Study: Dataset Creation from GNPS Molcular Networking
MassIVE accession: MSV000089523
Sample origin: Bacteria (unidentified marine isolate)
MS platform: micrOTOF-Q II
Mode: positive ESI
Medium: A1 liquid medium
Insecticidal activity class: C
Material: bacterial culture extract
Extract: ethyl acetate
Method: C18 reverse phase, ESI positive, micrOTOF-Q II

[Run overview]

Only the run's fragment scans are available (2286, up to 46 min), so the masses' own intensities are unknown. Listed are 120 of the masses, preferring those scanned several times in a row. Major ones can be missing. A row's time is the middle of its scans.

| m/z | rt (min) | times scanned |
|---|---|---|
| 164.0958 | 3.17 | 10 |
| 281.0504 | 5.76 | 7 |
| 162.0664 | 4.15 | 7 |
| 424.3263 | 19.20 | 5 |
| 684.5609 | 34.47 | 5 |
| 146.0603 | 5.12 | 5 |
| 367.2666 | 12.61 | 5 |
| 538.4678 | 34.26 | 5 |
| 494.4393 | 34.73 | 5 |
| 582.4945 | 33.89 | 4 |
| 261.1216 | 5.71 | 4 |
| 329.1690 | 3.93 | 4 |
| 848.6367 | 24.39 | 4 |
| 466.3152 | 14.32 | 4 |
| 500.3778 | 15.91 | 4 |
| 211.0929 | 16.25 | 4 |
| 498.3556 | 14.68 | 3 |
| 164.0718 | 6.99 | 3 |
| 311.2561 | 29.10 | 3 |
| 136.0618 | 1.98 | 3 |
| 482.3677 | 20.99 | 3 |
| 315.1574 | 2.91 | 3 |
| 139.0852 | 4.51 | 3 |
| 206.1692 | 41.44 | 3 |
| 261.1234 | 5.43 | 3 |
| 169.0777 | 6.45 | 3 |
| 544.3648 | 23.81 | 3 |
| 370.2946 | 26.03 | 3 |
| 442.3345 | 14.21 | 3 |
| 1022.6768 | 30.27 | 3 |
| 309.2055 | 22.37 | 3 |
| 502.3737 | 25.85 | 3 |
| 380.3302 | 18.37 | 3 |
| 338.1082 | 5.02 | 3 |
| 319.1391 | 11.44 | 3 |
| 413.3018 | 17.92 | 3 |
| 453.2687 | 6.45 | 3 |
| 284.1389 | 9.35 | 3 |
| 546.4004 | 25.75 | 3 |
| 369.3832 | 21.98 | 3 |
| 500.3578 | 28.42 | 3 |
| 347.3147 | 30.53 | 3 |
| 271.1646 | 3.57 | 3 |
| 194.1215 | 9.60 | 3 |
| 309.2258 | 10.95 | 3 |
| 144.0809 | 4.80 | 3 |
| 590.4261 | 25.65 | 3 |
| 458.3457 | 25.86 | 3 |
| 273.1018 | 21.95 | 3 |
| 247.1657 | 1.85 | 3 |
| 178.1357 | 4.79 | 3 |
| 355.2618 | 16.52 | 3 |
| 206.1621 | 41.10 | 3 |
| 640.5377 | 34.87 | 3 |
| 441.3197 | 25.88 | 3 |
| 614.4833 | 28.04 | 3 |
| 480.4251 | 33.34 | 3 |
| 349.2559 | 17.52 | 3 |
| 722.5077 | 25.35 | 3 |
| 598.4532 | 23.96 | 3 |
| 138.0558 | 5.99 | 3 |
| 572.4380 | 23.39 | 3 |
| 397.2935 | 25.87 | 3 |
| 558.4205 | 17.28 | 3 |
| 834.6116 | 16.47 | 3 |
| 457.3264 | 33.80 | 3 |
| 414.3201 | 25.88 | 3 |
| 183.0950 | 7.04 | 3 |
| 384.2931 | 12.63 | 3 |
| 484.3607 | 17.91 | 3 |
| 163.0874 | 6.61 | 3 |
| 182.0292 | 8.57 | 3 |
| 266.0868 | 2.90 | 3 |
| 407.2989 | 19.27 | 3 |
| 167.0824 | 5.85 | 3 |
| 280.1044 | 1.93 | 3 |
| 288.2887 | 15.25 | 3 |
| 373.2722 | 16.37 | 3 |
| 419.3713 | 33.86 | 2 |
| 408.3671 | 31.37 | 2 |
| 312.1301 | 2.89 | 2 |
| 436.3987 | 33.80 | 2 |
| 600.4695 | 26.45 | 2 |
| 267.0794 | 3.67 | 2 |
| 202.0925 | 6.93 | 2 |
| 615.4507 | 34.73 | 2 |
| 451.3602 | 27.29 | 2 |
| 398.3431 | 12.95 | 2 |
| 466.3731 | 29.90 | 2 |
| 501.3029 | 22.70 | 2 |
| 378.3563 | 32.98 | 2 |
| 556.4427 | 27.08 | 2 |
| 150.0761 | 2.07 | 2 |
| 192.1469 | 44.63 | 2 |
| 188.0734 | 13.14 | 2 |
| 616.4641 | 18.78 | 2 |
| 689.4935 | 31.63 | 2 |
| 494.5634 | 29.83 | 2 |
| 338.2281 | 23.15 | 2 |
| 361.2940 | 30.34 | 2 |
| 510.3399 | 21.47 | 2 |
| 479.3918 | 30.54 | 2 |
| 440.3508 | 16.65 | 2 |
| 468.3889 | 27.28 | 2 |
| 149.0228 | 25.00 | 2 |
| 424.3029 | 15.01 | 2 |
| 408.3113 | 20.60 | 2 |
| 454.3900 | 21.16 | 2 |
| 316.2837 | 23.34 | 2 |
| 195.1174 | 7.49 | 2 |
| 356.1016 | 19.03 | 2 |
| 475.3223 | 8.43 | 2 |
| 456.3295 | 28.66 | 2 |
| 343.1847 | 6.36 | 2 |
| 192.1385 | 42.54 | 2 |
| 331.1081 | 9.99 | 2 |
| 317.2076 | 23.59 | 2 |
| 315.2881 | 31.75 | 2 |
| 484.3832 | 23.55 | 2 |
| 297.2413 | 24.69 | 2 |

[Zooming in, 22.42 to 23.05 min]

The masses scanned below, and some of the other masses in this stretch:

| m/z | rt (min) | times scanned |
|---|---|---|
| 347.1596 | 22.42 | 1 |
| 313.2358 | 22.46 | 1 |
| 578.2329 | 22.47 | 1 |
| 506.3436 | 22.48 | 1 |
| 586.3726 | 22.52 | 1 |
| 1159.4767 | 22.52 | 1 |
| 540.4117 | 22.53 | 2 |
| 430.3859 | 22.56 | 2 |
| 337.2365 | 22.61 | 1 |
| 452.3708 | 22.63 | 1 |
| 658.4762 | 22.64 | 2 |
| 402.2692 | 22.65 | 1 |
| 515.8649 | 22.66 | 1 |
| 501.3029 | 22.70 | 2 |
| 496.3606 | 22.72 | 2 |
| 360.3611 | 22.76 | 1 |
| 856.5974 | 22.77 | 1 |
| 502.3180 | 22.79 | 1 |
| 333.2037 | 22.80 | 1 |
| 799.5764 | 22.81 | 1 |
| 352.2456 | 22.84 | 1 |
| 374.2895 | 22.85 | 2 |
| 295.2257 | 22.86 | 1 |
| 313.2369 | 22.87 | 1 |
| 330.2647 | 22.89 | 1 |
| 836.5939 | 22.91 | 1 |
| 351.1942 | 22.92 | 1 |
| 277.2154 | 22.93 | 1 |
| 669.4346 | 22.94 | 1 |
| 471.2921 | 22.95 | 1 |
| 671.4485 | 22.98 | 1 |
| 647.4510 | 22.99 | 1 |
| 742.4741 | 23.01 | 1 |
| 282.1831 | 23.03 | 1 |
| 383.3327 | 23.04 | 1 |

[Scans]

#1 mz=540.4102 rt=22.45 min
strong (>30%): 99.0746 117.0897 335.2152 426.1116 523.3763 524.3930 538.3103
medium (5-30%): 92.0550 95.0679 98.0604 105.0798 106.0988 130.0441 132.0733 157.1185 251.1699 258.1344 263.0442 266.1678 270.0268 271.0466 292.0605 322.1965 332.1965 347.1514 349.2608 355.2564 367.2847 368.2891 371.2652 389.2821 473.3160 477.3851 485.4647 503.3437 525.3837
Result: Mass differences fit NH3 to 523.3763. Small ions: 106.0988 C3H12N3O+.

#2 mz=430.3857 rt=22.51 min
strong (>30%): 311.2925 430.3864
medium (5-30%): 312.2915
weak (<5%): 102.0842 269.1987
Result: Ion formula probably C25H52NO4+. This scan alone may not settle the call.
Chance of each structure:
- bis(2-hydroxyethyl)-methyl-(2-octadecanoyloxyethyl)azanium, CCCCCCCCCCCCCCCCCC(=O)OCC[N+](C)(CCO)CCO as [M]+ (43%)
- 2-(2-prop-2-enoxyethoxy)ethyl octadecanoate, C=CCOCCOCCOC(=O)CCCCCCCCCCCCCCCCC as [M+NH4]+ (3%)
- not listed (54%)

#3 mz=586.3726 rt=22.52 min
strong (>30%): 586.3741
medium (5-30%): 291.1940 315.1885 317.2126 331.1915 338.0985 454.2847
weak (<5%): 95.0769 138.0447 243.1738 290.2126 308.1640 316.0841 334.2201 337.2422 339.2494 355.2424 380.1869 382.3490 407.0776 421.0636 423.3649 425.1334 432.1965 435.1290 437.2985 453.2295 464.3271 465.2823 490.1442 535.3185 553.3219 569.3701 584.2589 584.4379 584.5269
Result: Tentative formulas, best first: C34H52NO7+, score 0.18.

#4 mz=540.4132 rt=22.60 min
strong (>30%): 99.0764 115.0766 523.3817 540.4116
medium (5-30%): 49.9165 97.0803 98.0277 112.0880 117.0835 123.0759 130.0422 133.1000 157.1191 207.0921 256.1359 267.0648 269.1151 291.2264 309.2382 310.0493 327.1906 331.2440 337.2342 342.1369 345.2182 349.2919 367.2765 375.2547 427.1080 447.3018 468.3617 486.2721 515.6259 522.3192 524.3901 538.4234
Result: Mass differences fit NH3 to 523.3817. Small ions: 115.0766 C6H11O2+.

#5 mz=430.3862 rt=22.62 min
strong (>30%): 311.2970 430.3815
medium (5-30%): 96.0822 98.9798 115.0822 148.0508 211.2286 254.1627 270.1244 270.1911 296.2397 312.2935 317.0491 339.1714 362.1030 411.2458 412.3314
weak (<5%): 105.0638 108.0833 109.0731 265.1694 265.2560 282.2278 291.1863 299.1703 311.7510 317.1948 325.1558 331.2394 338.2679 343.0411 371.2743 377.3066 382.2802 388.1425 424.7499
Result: Ion formula probably C25H52NO4+. This scan alone may not settle the call.

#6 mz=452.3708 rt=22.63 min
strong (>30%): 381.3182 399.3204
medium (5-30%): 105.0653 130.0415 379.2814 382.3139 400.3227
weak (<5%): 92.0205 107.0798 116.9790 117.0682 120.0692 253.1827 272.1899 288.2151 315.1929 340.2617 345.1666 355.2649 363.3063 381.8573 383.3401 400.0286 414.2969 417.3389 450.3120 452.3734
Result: Ion formula probably C27H50NO4+.

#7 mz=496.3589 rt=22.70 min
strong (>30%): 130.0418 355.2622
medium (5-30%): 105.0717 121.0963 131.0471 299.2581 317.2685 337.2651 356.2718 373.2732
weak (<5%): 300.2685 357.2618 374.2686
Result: Composition C28H50NO6+; not identified further. This scan alone may not settle the call. Much of the strong signal is not assigned to this ion.

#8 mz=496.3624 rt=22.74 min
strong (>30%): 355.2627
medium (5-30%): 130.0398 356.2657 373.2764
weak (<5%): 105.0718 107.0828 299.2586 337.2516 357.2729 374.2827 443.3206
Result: Composition C28H50NO6+; not identified further. Much of the strong signal is not assigned to this ion.

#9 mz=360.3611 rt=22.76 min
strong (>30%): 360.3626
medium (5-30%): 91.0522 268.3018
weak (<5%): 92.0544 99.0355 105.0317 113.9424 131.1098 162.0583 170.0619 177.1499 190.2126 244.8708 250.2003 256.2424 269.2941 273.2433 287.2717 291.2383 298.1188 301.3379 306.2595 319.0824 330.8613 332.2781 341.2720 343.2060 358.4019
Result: Assigned product ions: 287.2717 C21H35+, 91.0522 C7H7+. Tentatively Cetalkonium, CCCCCCCCCCCCCCCC[N+](C)(C)Cc1ccccc1 or a related isomer (C25H46N, [M]+).

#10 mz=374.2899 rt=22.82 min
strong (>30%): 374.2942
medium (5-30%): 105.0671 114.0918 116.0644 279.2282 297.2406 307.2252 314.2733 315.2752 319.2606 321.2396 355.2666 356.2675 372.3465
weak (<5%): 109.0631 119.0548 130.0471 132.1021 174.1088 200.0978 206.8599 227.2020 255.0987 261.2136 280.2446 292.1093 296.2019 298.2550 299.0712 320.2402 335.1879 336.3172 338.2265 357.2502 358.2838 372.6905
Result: Tentative formulas, best first: C20H40NO5+, score 0.34.

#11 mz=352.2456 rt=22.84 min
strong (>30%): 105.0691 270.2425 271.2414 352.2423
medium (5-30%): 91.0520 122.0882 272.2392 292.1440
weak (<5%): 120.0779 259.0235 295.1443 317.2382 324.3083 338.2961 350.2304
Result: Composition C18H35NNaO4+; not identified further. This ion alone may not settle the call.

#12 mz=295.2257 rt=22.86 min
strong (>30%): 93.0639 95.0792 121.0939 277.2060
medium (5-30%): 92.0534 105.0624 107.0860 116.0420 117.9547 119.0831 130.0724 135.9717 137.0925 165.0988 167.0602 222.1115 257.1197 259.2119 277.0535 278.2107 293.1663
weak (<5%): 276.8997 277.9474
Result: Composition C18H31O3+; not identified further. Possibly formed in the source. Much of the strong signal is not assigned to this ion.

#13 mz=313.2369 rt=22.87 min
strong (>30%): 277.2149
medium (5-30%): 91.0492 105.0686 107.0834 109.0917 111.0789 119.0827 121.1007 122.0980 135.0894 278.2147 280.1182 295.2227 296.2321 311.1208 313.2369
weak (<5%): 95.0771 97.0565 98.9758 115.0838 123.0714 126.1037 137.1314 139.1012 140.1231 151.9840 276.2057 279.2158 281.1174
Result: Mass differences fit H2O to 295.2227, 2 H2O to 277.2149. C18H33O4+; most likely C18H32O4 as [M+H]+. No structure assigned.

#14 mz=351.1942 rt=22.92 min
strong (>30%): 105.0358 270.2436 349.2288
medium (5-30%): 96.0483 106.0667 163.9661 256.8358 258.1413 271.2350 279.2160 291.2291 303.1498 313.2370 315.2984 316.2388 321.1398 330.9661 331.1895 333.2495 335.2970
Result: Comes out with scan 13, and together they fit one molecule, C18H32O4, as [M+H]+ there and [M+K]+ here. That would make the ion C18H32KO4+.

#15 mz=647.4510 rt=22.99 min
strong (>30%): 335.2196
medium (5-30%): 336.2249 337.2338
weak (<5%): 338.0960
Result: Composition C36H64NaO8+; not identified further.

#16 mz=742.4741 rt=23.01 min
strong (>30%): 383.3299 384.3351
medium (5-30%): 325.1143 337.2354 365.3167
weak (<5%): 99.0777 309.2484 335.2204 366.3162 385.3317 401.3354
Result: C39H68NO12+; most likely C39H64O12 as [M+NH4]+. No structure assigned.
Chance of each structure for C39H64O12 [M+NH4]+:
- 1-Hydroxyvitamin D3 cellobioside, C=C1C(=CC=C2CCCC3(C)C2CCC3C(C)CCCC(C)C)CC(OC2OC(CO)C(OC3OC(CO)C(O)C(O)C3O)C(O)C2O)CC1O (24%)
- not listed (76%)

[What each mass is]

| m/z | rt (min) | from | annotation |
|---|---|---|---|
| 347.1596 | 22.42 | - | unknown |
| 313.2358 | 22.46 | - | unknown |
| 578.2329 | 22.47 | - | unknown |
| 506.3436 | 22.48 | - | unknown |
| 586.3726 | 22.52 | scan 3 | unknown |
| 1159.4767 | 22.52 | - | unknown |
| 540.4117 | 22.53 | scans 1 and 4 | unknown |
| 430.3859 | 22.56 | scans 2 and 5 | tentatively C25H52NO4+ |
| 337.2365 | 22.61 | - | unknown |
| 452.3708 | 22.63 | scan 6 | tentatively C27H50NO4+ |
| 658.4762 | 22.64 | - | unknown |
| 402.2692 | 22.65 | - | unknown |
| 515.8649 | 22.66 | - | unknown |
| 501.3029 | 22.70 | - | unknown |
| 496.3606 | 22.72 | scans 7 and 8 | probably C28H50NO6+ (the spectrum may be mixed) |
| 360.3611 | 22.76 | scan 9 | tentatively Cetalkonium or an isomer, C25H46N [M]+, usually a lab contaminant |
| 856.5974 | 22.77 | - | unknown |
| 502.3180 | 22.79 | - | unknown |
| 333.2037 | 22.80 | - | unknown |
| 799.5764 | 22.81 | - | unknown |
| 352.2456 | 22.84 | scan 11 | probably C18H35NNaO4+ |
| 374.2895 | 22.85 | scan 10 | unknown |
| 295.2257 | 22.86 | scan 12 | probably C18H31O3+ (the spectrum may be mixed) |
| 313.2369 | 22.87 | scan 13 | probably C18H32O4 [M+H]+ |
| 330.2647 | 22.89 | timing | probably [M+NH4]+ of the molecule that gives 313.2369 (C18H32O4) |
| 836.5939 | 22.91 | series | likely an ethoxylated polymer, one of a series with steps of C2H4O |
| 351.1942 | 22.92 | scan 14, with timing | probably [M+K]+ of the molecule that gives 313.2369 (C18H32O4) |
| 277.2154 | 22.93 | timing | probably [M+H-2H2O]+ of the molecule that gives 313.2369 (C18H32O4) |
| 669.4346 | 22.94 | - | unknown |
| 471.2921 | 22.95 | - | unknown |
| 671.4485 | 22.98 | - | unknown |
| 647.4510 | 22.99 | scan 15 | C36H64NaO8+ |
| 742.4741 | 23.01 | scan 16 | probably C39H64O12 [M+NH4]+ |
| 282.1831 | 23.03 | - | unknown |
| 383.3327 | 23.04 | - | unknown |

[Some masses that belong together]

- At 22.87 min, 4 masses probably come from one molecule, C18H32O4: 313.2369 [M+H]+, 330.2647 [M+NH4]+, 351.1942 [M+K]+ and 277.2154 [M+H-2H2O]+.